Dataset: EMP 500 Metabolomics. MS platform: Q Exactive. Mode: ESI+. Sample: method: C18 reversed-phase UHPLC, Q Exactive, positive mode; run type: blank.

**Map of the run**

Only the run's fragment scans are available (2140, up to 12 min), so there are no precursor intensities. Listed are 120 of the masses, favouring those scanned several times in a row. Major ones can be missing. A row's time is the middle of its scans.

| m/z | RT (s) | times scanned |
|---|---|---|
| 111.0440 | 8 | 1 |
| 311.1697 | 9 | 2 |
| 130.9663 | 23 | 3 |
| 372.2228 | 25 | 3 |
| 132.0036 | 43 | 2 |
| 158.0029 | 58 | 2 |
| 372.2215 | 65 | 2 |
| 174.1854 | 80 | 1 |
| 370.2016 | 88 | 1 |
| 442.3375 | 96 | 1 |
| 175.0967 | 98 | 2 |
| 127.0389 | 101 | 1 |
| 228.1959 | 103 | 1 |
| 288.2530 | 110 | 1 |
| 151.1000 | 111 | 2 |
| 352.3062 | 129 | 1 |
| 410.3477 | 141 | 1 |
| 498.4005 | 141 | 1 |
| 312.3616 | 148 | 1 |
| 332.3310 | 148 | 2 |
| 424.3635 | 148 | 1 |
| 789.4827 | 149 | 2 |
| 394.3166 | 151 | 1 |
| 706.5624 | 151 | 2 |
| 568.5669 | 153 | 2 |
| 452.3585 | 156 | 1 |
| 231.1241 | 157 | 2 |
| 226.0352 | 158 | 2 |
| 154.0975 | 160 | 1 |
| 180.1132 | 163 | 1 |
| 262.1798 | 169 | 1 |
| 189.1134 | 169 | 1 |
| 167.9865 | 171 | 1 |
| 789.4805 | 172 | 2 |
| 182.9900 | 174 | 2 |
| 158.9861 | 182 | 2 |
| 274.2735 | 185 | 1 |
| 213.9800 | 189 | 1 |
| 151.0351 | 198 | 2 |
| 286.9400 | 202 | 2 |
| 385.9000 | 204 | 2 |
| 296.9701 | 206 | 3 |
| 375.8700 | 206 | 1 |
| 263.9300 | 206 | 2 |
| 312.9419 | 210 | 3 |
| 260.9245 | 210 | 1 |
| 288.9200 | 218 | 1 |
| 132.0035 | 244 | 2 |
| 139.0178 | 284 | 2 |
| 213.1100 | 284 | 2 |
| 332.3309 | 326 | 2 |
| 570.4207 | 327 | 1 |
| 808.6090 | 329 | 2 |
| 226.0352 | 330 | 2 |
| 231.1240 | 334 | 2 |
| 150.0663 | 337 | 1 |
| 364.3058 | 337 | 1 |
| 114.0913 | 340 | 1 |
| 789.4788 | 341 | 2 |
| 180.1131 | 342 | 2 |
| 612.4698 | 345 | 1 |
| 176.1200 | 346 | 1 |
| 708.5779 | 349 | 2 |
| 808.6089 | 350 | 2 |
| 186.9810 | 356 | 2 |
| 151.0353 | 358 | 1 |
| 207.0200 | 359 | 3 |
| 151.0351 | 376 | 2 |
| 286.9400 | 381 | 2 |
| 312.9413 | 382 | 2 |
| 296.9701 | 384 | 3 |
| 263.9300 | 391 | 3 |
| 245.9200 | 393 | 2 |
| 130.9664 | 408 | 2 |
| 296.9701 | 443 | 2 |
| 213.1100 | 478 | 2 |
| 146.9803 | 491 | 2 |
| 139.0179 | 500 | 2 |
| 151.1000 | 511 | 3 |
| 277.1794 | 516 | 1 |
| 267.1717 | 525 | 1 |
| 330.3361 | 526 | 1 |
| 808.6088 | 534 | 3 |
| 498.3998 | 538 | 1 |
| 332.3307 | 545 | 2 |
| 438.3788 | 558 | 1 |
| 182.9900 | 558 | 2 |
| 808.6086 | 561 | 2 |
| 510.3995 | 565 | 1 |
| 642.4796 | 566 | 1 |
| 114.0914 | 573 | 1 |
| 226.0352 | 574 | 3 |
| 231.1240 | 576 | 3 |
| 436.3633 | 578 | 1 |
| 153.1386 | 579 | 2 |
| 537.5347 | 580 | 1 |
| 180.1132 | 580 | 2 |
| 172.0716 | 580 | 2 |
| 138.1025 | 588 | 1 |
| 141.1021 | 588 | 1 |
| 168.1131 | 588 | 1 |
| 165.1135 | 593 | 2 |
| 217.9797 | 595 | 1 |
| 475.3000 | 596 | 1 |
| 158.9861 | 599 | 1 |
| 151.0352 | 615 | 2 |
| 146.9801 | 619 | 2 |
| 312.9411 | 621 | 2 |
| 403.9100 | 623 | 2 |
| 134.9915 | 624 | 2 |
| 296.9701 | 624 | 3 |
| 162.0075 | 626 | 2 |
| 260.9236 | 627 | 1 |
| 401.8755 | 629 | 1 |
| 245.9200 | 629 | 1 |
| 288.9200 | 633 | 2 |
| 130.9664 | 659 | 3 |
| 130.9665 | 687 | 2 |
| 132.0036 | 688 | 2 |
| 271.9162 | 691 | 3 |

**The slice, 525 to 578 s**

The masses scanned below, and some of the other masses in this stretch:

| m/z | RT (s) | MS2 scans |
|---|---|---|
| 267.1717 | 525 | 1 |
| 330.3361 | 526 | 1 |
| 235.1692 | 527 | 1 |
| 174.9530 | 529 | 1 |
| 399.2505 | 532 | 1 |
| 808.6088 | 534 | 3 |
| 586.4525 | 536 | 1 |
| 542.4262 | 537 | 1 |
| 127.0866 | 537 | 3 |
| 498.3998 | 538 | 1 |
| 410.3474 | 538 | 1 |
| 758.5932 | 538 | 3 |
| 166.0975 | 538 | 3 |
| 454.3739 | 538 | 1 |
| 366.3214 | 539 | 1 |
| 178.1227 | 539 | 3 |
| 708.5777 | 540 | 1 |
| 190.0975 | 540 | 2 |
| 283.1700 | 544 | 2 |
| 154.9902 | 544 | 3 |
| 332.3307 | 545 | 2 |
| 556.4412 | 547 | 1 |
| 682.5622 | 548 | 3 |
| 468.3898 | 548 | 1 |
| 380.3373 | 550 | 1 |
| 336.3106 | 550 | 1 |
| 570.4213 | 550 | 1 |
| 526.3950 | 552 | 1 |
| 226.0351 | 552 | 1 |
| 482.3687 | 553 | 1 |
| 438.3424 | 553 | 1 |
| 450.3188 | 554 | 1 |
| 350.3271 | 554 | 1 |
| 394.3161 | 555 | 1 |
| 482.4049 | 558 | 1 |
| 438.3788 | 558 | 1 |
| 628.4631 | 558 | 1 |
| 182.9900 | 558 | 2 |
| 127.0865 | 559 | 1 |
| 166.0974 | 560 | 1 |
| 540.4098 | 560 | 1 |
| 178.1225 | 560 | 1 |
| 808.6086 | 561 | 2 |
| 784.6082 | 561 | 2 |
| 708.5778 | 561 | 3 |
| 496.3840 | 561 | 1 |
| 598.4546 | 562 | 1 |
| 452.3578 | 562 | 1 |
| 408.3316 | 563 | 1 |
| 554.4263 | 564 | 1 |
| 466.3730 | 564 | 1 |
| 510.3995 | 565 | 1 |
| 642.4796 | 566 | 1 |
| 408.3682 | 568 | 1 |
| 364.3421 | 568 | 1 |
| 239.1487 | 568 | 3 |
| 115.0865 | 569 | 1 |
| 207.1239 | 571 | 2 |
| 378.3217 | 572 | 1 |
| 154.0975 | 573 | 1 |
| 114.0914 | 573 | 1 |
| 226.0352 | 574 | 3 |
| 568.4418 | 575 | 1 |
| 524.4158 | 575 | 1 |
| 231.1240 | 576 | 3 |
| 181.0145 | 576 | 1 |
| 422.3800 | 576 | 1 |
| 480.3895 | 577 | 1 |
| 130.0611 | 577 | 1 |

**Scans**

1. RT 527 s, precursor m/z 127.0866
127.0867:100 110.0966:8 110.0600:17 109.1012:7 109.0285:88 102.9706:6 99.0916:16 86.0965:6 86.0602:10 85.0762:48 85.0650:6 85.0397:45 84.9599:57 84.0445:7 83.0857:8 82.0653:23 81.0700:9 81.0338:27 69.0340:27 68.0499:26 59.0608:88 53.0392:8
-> Ion C6H11N2O+, likely [M+H]+ of C6H10N2O; structure open. Estimated probability 0.80.
Ranked candidates for C6H10N2O [M+H]+:
2,4-dimethyl-4,5-dihydro-1H-pyrimidin-6-one, CC1=NC(C)CC(=O)N1, p=24%
2,5-dimethyl-4,5-dihydro-1H-pyrimidin-6-one, CC1=NCC(C)C(=O)N1, p=12%
2-methyl-1,4,5,6-tetrahydro-1,3-diazepin-7-one, CC1=NCCCC(=O)N1, p=4%
other, p=60%
Annotated peaks:
m/z 127.0867 C6H11N2O+ (precursor)
m/z 110.0600 C6H8NO+
m/z 99.0916 C5H11N2+
m/z 86.0602 C4H8NO+
m/z 85.0762 C4H9N2+
m/z 85.0650 C5H9O+
m/z 85.0397 C3H5N2O+
m/z 84.0445 C4H6NO+
m/z 82.0653 C5H8N+
m/z 81.0338 C5H5O+
m/z 69.0340 C4H5O+
m/z 68.0499 C4H6N+
m/z 59.0608 C2H7N2+
m/z 53.0392 C4H5+

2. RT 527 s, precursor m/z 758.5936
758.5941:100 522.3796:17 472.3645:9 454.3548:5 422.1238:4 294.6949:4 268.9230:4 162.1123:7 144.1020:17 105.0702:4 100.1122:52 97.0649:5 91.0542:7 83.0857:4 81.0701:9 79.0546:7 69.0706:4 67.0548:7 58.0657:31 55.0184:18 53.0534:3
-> Ion formula probably C46H80NO7+. Estimated probability 0.54.
Annotated peaks:
m/z 758.5941 C46H80NO7+ (precursor)
m/z 522.3796 C30H52NO6+
m/z 472.3645 C26H50NO6+
m/z 454.3548 C26H48NO5+
m/z 162.1123 C7H16NO3+
m/z 144.1020 C7H14NO2+
m/z 105.0702 C8H9+
m/z 100.1122 C6H14N+
m/z 97.0649 C6H9O+
m/z 91.0542 C7H7+
m/z 83.0857 C6H11+
m/z 81.0701 C6H9+
m/z 79.0546 C6H7+
m/z 69.0706 C5H9+
m/z 67.0548 C5H7+
m/z 58.0657 C3H8N+
m/z 55.0184 C3H3O+

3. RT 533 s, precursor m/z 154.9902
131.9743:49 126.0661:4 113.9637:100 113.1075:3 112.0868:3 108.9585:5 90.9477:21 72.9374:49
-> Likely inorganic or metal-containing ion. Estimated probability 0.80.

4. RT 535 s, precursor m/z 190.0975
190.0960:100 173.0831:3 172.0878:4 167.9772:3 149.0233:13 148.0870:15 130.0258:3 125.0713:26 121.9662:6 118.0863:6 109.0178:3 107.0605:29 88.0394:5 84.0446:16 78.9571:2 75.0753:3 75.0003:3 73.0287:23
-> Neutral losses: H2O to 172.0878, C2H2O to 148.0870. Fragments with one fitting formula: 107.0605 C6H7N2+, 84.0446 C4H6NO+.

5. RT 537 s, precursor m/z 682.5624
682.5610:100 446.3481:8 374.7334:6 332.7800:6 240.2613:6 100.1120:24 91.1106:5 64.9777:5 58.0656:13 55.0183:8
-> Fragments with one fitting formula: 100.1120 C6H14N+, 58.0656 C3H8N+, 55.0183 C3H3O+. Candidate ion formulas, none certain: C40H76NO7+ 0.34.

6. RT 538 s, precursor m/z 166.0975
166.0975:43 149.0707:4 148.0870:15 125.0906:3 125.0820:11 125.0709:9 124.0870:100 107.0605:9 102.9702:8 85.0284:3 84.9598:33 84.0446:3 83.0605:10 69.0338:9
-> Ion C8H12N3O+, likely [M+H]+ of C8H11N3O; structure open. Estimated probability 0.86.
Ranked candidates for C8H11N3O [M+H]+:
N-(2,4-diaminophenyl)acetamide, CC(=O)Nc1ccc(N)cc1N, p=8%
CC(=O)Nc1cnc(C)nc1C (in silico), p=5%
N-(2,5-dimethylpyrimidin-4-yl)acetamide, CC(=O)Nc1nc(C)ncc1C (in silico), p=3%
other, p=84%
Annotated peaks:
m/z 166.0975 C8H12N3O+ (precursor)
m/z 149.0707 C8H9N2O+
m/z 148.0870 C8H10N3+
m/z 125.0709 C6H9N2O+
m/z 124.0870 C6H10N3+
m/z 107.0605 C6H7N2+
m/z 83.0605 C4H7N2+
m/z 69.0338 C4H5O+

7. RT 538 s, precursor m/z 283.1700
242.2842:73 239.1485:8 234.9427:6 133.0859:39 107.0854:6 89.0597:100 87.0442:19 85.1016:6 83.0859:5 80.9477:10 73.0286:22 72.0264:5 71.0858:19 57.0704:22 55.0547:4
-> Fragments with one fitting formula: 107.0854 C8H11+, 89.0597 C4H9O2+, 87.0442 C4H7O2+, 85.1016 C6H13+, 83.0859 C6H11+, 73.0286 C3H5O2+, 71.0858 C5H11+, 57.0704 C4H9+.

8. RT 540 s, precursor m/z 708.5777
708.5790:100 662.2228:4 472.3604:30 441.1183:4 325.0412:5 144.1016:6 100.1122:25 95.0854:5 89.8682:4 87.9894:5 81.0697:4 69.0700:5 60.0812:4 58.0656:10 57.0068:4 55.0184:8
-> Fragments with one fitting formula: 100.1122 C6H14N+, 95.0854 C7H11+, 81.0697 C6H9+, 69.0700 C5H9+, 60.0812 C3H10N+, 58.0656 C3H8N+, 55.0184 C3H3O+.

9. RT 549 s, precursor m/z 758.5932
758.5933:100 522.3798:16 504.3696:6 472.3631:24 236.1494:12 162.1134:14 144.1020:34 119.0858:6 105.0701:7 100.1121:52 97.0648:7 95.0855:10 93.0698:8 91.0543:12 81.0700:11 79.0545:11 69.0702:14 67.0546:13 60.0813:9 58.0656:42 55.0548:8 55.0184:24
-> DGTS or DGTA betaine lipid; DGTS 36:5; C46H79NO7; [M+H]+.
Annotated peaks:
m/z 758.5933 C46H80NO7+ (precursor)
m/z 522.3798 C30H52NO6+
m/z 504.3696 C30H50NO5+
m/z 472.3631 C26H50NO6+
m/z 236.1494 C10H22NO5+
m/z 162.1134 C7H16NO3+
m/z 144.1020 C7H14NO2+
m/z 119.0858 C9H11+
m/z 105.0701 C8H9+
m/z 100.1121 C6H14N+
m/z 97.0648 C6H9O+
m/z 95.0855 C7H11+
m/z 93.0698 C7H9+
m/z 91.0543 C7H7+
m/z 81.0700 C6H9+
m/z 79.0545 C6H7+
m/z 69.0702 C5H9+
m/z 67.0546 C5H7+
m/z 58.0656 C3H8N+
m/z 55.0548 C4H7+
m/z 55.0184 C3H3O+

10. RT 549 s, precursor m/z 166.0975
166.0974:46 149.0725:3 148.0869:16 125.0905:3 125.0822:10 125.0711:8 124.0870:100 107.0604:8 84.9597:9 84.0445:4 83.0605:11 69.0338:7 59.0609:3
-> Ion C8H12N3O+, likely [M+H]+ of C8H11N3O; structure open. Estimated probability 0.87.
Ranked candidates for C8H11N3O [M+H]+:
N-(2,5-dimethylpyrimidin-4-yl)acetamide, CC(=O)Nc1nc(C)ncc1C (in silico), p=9%
CC(=O)Nc1cnc(C)nc1C (in silico), p=4%
CC(=O)Nc1nc(C)cnc1C (in silico), p=4%
other, p=83%
Annotated peaks:
m/z 166.0974 C8H12N3O+ (precursor)
m/z 148.0869 C8H10N3+
m/z 125.0711 C6H9N2O+
m/z 124.0870 C6H10N3+
m/z 107.0604 C6H7N2+
m/z 83.0605 C4H7N2+
m/z 69.0338 C4H5O+

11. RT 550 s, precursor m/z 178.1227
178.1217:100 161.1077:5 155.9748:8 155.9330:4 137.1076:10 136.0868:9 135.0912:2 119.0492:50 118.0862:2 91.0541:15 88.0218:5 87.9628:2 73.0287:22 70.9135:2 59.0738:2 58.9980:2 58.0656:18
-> Ion formula C11H16NO+; adduct and structure open. Estimated probability 1.00.
Ranked candidates for C11H16NO [M]+:
trimethyl(phenacyl)azanium, C[N+](C)(C)CC(=O)c1ccccc1, p=23%
(2-formylphenyl)methyl-trimethylazanium, C[N+](C)(C)Cc1ccccc1C=O, p=14%
(3-formylphenyl)methyl-trimethylazanium, C[N+](C)(C)Cc1cccc(C=O)c1, p=10%
(4-formylphenyl)methyl-trimethylazanium, C[N+](C)(C)Cc1ccc(C=O)cc1, p=3%
other, p=50%
Annotated peaks:
m/z 178.1217 C11H16NO+ (precursor)
m/z 119.0492 C8H7O+
m/z 91.0541 C7H7+
m/z 58.0656 C3H8N+

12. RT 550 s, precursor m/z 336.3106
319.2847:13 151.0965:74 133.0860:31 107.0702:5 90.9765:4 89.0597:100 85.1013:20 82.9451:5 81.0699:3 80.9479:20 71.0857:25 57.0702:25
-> Triethylene Glycol Monododecyl Ether, CCCCCCCCCCCCOCCOCCOCCO or a close isomer (C18H38O4, [M+NH4]+). Estimated probability 0.96. Likely class: Organooxygen compounds.
Ranked candidates for C18H38O4 [M+NH4]+:
Triethylene Glycol Monododecyl Ether, CCCCCCCCCCCCOCCOCCOCCO, p=39%
2-[2-[2-(10-methylundecoxy)ethoxy]ethoxy]ethanol, CC(C)CCCCCCCCCOCCOCCOCCO, p=3%
other, p=58%
Annotated peaks:
m/z 319.2847 C18H39O4+
m/z 151.0965 C6H15O4+
m/z 107.0702 C4H11O3+
m/z 85.1013 C6H13+
m/z 71.0857 C5H11+
m/z 57.0702 C4H9+

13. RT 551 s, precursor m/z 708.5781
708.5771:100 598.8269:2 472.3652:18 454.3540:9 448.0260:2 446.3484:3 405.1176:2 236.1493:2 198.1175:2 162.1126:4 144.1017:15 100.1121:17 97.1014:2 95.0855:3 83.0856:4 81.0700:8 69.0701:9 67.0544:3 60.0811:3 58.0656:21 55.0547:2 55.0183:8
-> DGTS 32:2, C42H77NO7, [M+H]+; DGTS or DGTA betaine lipid by its class-specific fragments. Sum composition; the individual chains are not resolved.
Annotated peaks:
m/z 708.5771 C42H78NO7+ (precursor)
m/z 472.3652 C26H50NO6+
m/z 454.3540 C26H48NO5+
m/z 446.3484 C24H48NO6+
m/z 236.1493 C10H22NO5+
m/z 162.1126 C7H16NO3+
m/z 144.1017 C7H14NO2+
m/z 100.1121 C6H14N+
m/z 97.1014 C7H13+
m/z 95.0855 C7H11+
m/z 83.0856 C6H11+
m/z 81.0700 C6H9+
m/z 69.0701 C5H9+
m/z 67.0544 C5H7+
m/z 58.0656 C3H8N+
m/z 55.0547 C4H7+
m/z 55.0183 C3H3O+

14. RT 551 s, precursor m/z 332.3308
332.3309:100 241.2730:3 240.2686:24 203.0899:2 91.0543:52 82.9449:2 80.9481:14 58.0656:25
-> Benzyl-dimethyl-tetradecylammonium, CCCCCCCCCCCCCC[N+](C)(C)Cc1ccccc1 or a close isomer (C23H42N, [M]+). Estimated probability 0.95. Likely class: Benzene and substituted derivatives.
Ranked candidates for C23H42N [M]+:
Benzyl-dimethyl-tetradecylammonium, CCCCCCCCCCCCCC[N+](C)(C)Cc1ccccc1, p=48%
other, p=52%
Annotated peaks:
m/z 332.3309 C23H42N+ (precursor)
m/z 240.2686 C16H34N+
m/z 91.0543 C7H7+
m/z 58.0656 C3H8N+

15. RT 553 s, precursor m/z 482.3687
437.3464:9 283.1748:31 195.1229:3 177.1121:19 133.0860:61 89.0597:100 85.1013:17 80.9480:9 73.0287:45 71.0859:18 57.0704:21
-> Ion C24H52NO8+, likely [M+NH4]+ of C24H48O8; structure open. Estimated probability 0.95. Likely class: Carboxylic acids and derivatives.
Ranked candidates for C24H48O8 [M+NH4]+:
CCCCCCCCCCCOCCOCCOCCOCCOCCOCCOC=O (in silico), p=6%
CCCCCCCCCCCC(=O)OCCOCCOCCOCCOCCOCCO, p=4%
other, p=90%
Annotated peaks:
m/z 437.3464 C23H49O7+
m/z 283.1748 C12H27O7+
m/z 177.1121 C8H17O4+
m/z 133.0860 C6H13O3+
m/z 89.0597 C4H9O2+
m/z 85.1013 C6H13+
m/z 73.0287 C3H5O2+
m/z 71.0859 C5H11+
m/z 57.0704 C4H9+

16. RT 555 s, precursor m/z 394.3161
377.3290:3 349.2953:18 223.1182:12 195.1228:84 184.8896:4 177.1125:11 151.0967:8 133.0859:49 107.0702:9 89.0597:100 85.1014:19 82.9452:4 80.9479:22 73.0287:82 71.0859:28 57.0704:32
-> Ion C20H44NO6+, likely [M+NH4]+ of C20H40O6; structure open. Estimated probability 0.96. Likely class: Carboxylic acids and derivatives.
Annotated peaks:
m/z 349.2953 C19H41O5+
m/z 223.1182 C9H19O6+
m/z 195.1228 C8H19O5+
m/z 177.1125 C8H17O4+
m/z 151.0967 C6H15O4+
m/z 133.0859 C6H13O3+
m/z 107.0702 C4H11O3+
m/z 89.0597 C4H9O2+
m/z 85.1014 C6H13+
m/z 73.0287 C3H5O2+
m/z 71.0859 C5H11+
m/z 57.0704 C4H9+

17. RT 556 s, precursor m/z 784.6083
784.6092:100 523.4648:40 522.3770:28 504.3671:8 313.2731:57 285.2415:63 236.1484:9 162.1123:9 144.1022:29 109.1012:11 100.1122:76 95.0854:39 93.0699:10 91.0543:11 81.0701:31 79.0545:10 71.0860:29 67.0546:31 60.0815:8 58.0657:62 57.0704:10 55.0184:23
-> [M+H]+ of DGTS 38:6, C48H81NO7 (rule-based lipid annotation).
Annotated peaks:
m/z 784.6092 C48H82NO7+ (precursor)
m/z 522.3770 C30H52NO6+
m/z 504.3671 C30H50NO5+
m/z 313.2731 C19H37O3+
m/z 285.2415 C17H33O3+
m/z 236.1484 C10H22NO5+
m/z 162.1123 C7H16NO3+
m/z 144.1022 C7H14NO2+
m/z 109.1012 C8H13+
m/z 100.1122 C6H14N+
m/z 95.0854 C7H11+
m/z 93.0699 C7H9+
m/z 91.0543 C7H7+
m/z 81.0701 C6H9+
m/z 79.0545 C6H7+
m/z 71.0860 C5H11+
m/z 67.0546 C5H7+
m/z 58.0657 C3H8N+
m/z 57.0704 C4H9+
m/z 55.0184 C3H3O+

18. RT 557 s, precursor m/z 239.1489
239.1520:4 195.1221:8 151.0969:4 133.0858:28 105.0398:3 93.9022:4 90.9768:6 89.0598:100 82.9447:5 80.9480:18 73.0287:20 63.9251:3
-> Ion formula C10H23O6+; adduct and structure open. Estimated probability 0.99. Likely class: Organooxygen compounds. May be an in-source fragment.
Annotated peaks:
m/z 239.1520 C10H23O6+ (precursor)
m/z 195.1221 C8H19O5+
m/z 151.0969 C6H15O4+
m/z 133.0858 C6H13O3+
m/z 89.0598 C4H9O2+
m/z 73.0287 C3H5O2+

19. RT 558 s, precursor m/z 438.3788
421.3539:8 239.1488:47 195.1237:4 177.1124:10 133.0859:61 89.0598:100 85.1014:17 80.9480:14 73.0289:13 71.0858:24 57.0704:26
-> Ion C23H52NO6+, likely [M+NH4]+ of C23H48O6; structure open. Estimated probability 0.98. Likely class: Organooxygen compounds.
Annotated peaks:
m/z 421.3539 C23H49O6+
m/z 239.1488 C10H23O6+
m/z 85.1014 C6H13+
m/z 73.0289 C3H5O2+
m/z 71.0858 C5H11+
m/z 57.0704 C4H9+

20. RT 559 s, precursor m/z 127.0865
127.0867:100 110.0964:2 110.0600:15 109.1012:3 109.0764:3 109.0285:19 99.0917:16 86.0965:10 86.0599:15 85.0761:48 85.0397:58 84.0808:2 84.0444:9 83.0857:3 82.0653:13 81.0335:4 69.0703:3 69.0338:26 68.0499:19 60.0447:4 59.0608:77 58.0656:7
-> Ion C6H11N2O+, likely [M+H]+ of C6H10N2O; structure open. Estimated probability 0.91.
Ranked candidates for C6H10N2O [M+H]+:
2,4-dimethyl-4,5-dihydro-1H-pyrimidin-6-one, CC1=NC(C)CC(=O)N1, p=32%
2,5-dimethyl-4,5-dihydro-1H-pyrimidin-6-one, CC1=NCC(C)C(=O)N1, p=12%
2-methyl-1,4,5,6-tetrahydro-1,3-diazepin-7-one, CC1=NCCCC(=O)N1, p=5%
other, p=51%
Annotated peaks:
m/z 127.0867 C6H11N2O+ (precursor)
m/z 110.0600 C6H8NO+
m/z 109.0764 C6H9N2+
m/z 99.0917 C5H11N2+
m/z 86.0599 C4H8NO+
m/z 85.0761 C4H9N2+
m/z 85.0397 C3H5N2O+
m/z 84.0444 C4H6NO+
m/z 82.0653 C5H8N+
m/z 81.0335 C5H5O+
m/z 69.0703 C5H9+
m/z 69.0338 C4H5O+
m/z 68.0499 C4H6N+
m/z 60.0447 C2H6NO+
m/z 59.0608 C2H7N2+
m/z 58.0656 C3H8N+

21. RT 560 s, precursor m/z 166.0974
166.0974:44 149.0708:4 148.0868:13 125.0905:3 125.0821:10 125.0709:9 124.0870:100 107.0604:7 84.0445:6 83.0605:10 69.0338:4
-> Ion C8H12N3O+, likely [M+H]+ of C8H11N3O; structure open. Estimated probability 0.88.
Ranked candidates for C8H11N3O [M+H]+:
N-(2,5-dimethylpyrimidin-4-yl)acetamide, CC(=O)Nc1nc(C)ncc1C (in silico), p=9%
CC(=O)Nc1cnc(C)nc1C (in silico), p=4%
CC(=O)Nc1nc(C)cnc1C (in silico), p=4%
other, p=83%
Annotated peaks:
m/z 166.0974 C8H12N3O+ (precursor)
m/z 149.0708 C8H9N2O+
m/z 148.0868 C8H10N3+
m/z 125.0709 C6H9N2O+
m/z 124.0870 C6H10N3+
m/z 107.0604 C6H7N2+
m/z 84.0445 C4H6NO+
m/z 83.0605 C4H7N2+
m/z 69.0338 C4H5O+

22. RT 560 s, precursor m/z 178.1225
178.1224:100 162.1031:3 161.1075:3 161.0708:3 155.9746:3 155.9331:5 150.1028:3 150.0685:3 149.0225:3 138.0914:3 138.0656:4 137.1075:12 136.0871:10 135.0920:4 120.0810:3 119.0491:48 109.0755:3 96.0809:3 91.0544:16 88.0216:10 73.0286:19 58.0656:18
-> Ion formula C11H16NO+; adduct and structure open. Estimated probability 1.00.
Ranked candidates for C11H16NO [M]+:
trimethyl(phenacyl)azanium, C[N+](C)(C)CC(=O)c1ccccc1, p=22%
(2-formylphenyl)methyl-trimethylazanium, C[N+](C)(C)Cc1ccccc1C=O, p=14%
(3-formylphenyl)methyl-trimethylazanium, C[N+](C)(C)Cc1cccc(C=O)c1, p=10%
(4-formylphenyl)methyl-trimethylazanium, C[N+](C)(C)Cc1ccc(C=O)cc1, p=3%
other, p=51%
Annotated peaks:
m/z 178.1224 C11H16NO+ (precursor)
m/z 138.0914 C8H12NO+
m/z 120.0810 C8H10N+
m/z 119.0491 C8H7O+
m/z 96.0809 C6H10N+
m/z 91.0544 C7H7+
m/z 58.0656 C3H8N+

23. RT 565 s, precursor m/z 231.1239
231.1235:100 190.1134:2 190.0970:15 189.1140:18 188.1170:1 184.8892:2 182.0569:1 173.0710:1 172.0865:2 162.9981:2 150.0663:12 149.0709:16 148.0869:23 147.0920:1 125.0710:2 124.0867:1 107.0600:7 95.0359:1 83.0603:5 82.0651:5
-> Ion formula C12H15N4O+; adduct and structure open. Estimated probability 1.00.
Annotated peaks:
m/z 231.1235 C12H15N4O+ (precursor)
m/z 190.0970 C10H12N3O+
m/z 189.1140 C10H13N4+
m/z 173.0710 C10H9N2O+
m/z 172.0865 C10H10N3+
m/z 150.0663 C7H8N3O+
m/z 149.0709 C8H9N2O+
m/z 148.0869 C8H10N3+
m/z 147.0920 C9H11N2+
m/z 125.0710 C6H9N2O+
m/z 124.0867 C6H10N3+
m/z 107.0600 C6H7N2+
m/z 83.0603 C4H7N2+
m/z 82.0651 C5H8N+

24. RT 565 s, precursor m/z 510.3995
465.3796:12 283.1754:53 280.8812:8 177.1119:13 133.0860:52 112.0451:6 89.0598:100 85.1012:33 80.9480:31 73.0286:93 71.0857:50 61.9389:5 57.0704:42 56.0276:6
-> Ion C26H56NO8+, likely [M+NH4]+ of C26H52O8; structure open. Estimated probability 0.97. Likely class: Carboxylic acids and derivatives.
Ranked candidates for C26H52O8 [M+NH4]+:
CCCCCCCCCCCCCOCCOCCOCCOCCOCCOCCOC=O (in silico), p=5%
CCCCCCCCCCCCCC(=O)OCCOCCOCCOCCOCCOCCO, p=5%
other, p=90%
Annotated peaks:
m/z 465.3796 C25H53O7+
m/z 283.1754 C12H27O7+
m/z 177.1119 C8H17O4+
m/z 133.0860 C6H13O3+
m/z 89.0598 C4H9O2+
m/z 85.1012 C6H13+
m/z 73.0286 C3H5O2+
m/z 71.0857 C5H11+
m/z 57.0704 C4H9+

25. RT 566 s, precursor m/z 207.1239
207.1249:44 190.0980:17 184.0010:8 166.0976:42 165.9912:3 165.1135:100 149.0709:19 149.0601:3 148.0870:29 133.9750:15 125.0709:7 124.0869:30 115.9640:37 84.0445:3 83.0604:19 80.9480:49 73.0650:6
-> Ion formula C10H15N4O+; adduct and structure open. Estimated probability 1.00.
Annotated peaks:
m/z 207.1249 C10H15N4O+ (precursor)
m/z 190.0980 C10H12N3O+
m/z 166.0976 C8H12N3O+
m/z 165.1135 C8H13N4+
m/z 149.0709 C8H9N2O+
m/z 148.0870 C8H10N3+
m/z 125.0709 C6H9N2O+
m/z 124.0869 C6H10N3+
m/z 83.0604 C4H7N2+
m/z 73.0650 C4H9O+

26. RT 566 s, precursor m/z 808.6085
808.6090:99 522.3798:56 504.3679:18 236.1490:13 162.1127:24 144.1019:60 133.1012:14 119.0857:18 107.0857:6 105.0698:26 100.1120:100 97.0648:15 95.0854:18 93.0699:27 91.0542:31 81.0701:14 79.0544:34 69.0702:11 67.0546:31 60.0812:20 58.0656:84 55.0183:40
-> Fragments are those of a DGTS or DGTA betaine lipid. Mass fits DGTS 40:8, C50H81NO7, as [M+H]+.
Annotated peaks:
m/z 808.6090 C50H82NO7+ (precursor)
m/z 522.3798 C30H52NO6+
m/z 504.3679 C30H50NO5+
m/z 236.1490 C10H22NO5+
m/z 162.1127 C7H16NO3+
m/z 144.1019 C7H14NO2+
m/z 133.1012 C10H13+
m/z 119.0857 C9H11+
m/z 107.0857 C8H11+
m/z 105.0698 C8H9+
m/z 100.1120 C6H14N+
m/z 97.0648 C6H9O+
m/z 95.0854 C7H11+
m/z 93.0699 C7H9+
m/z 91.0542 C7H7+
m/z 81.0701 C6H9+
m/z 79.0544 C6H7+
m/z 69.0702 C5H9+
m/z 67.0546 C5H7+
m/z 58.0656 C3H8N+
m/z 55.0183 C3H3O+

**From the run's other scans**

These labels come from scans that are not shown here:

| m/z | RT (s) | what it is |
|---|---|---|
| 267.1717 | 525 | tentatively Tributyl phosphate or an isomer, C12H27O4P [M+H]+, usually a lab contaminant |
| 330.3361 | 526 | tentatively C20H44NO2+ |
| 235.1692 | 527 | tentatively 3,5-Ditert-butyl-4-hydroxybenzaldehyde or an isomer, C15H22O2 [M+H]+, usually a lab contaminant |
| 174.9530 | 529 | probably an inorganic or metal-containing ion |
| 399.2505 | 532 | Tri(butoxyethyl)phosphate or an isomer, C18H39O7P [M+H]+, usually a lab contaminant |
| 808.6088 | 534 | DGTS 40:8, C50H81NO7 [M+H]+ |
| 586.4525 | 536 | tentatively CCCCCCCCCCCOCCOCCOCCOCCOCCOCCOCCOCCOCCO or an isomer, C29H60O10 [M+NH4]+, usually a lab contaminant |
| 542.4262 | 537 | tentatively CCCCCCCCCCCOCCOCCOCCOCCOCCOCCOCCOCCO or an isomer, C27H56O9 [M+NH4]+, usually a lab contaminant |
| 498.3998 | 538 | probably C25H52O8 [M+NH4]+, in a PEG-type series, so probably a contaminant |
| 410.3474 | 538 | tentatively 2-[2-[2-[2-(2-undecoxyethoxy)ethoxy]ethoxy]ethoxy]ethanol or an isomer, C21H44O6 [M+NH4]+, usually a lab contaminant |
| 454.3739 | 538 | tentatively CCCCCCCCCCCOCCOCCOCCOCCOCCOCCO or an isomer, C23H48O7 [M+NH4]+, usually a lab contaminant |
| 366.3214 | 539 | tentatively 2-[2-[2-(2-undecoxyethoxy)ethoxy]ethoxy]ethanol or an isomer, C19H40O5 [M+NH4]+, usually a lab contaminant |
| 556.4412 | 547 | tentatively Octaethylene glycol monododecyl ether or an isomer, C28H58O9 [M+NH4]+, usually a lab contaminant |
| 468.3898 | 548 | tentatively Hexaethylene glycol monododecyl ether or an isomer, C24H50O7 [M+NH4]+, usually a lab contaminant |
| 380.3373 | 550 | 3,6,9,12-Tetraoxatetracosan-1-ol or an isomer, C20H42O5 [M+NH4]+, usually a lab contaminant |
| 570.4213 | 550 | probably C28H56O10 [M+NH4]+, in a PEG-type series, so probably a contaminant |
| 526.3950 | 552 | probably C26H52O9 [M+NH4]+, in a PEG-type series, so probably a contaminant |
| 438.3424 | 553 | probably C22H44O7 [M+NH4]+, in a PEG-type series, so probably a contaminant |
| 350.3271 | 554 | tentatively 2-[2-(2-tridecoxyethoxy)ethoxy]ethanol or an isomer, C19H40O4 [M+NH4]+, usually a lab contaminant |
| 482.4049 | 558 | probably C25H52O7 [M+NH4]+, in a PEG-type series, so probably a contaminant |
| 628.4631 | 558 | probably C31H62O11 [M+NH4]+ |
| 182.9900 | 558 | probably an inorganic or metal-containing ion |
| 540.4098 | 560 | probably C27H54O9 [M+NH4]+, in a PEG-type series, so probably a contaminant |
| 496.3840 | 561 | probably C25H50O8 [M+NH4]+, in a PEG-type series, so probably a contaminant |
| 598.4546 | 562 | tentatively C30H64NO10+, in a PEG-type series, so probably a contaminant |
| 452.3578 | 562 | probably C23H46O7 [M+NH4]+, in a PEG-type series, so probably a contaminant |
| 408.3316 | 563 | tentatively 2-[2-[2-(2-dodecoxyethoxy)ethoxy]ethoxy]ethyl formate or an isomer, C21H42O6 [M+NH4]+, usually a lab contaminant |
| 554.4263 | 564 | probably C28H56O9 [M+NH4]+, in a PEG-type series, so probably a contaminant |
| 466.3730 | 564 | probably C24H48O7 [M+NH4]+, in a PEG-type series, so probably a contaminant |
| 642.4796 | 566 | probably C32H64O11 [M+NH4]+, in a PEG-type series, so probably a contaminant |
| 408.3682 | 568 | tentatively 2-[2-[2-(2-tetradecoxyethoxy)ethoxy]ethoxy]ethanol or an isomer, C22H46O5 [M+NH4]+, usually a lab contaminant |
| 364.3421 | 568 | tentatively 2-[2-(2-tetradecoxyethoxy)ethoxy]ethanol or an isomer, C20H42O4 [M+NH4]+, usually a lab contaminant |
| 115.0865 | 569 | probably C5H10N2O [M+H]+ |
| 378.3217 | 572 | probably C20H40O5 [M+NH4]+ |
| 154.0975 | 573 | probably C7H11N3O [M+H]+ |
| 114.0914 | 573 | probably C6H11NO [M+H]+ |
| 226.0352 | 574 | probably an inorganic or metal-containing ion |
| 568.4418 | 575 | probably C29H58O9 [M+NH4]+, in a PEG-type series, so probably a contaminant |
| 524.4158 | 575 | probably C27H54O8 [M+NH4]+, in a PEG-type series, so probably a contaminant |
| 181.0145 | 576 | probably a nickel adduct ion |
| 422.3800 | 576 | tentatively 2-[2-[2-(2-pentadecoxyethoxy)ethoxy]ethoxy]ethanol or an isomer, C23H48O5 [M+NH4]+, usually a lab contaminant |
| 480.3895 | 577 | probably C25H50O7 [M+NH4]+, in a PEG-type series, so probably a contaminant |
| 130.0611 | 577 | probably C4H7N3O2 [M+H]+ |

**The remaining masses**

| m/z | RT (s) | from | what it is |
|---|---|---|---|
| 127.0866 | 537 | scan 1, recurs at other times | probably C6H10N2O [M+H]+ (perhaps background, or a peak's tail) |
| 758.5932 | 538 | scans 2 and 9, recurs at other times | DGTS 36:5, C46H79NO7 [M+H]+ (perhaps background, or a peak's tail) |
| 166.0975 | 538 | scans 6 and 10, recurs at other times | probably C8H11N3O [M+H]+ (perhaps background, or a peak's tail) |
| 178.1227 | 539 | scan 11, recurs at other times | C11H16NO+ (perhaps background, or a peak's tail) |
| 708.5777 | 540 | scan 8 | not assigned |
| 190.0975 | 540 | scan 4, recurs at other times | not assigned (perhaps background, or a peak's tail) |
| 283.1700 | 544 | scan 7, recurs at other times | not assigned (perhaps background, or a peak's tail) |
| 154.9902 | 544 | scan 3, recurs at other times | probably an inorganic or metal-containing ion (perhaps background, or a peak's tail) |
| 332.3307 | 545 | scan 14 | Benzyl-dimethyl-tetradecylammonium or an isomer, C23H42N [M]+, usually a lab contaminant |
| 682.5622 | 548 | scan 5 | not assigned |
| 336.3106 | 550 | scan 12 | Triethylene Glycol Monododecyl Ether or an isomer, C18H38O4 [M+NH4]+, usually a lab contaminant |
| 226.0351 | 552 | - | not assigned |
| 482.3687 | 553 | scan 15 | probably C24H48O8 [M+NH4]+, in a PEG-type series, so probably a contaminant |
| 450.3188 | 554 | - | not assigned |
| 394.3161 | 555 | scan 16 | probably C20H40O6 [M+NH4]+, in a PEG-type series, so probably a contaminant |
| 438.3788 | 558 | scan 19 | probably C23H48O6 [M+NH4]+, in a PEG-type series, so probably a contaminant |
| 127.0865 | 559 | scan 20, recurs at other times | probably C6H10N2O [M+H]+ (perhaps background, or a peak's tail) |
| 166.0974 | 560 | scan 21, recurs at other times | probably C8H11N3O [M+H]+ (perhaps background, or a peak's tail) |
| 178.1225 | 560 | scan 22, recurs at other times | C11H16NO+ (perhaps background, or a peak's tail) |
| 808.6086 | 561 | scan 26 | DGTS 40:8, C50H81NO7 [M+H]+ |
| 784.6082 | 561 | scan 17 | DGTS 38:6, C48H81NO7 [M+H]+ |
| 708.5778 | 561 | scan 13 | DGTS 32:2, C42H77NO7 [M+H]+ |
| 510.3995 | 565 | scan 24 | probably C26H52O8 [M+NH4]+, in a PEG-type series, so probably a contaminant |
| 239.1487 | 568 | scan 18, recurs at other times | C10H23O6+ (perhaps background, or a peak's tail) |
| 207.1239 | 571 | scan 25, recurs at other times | C10H15N4O+ (perhaps background, or a peak's tail) |
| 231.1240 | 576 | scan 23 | C12H15N4O+ |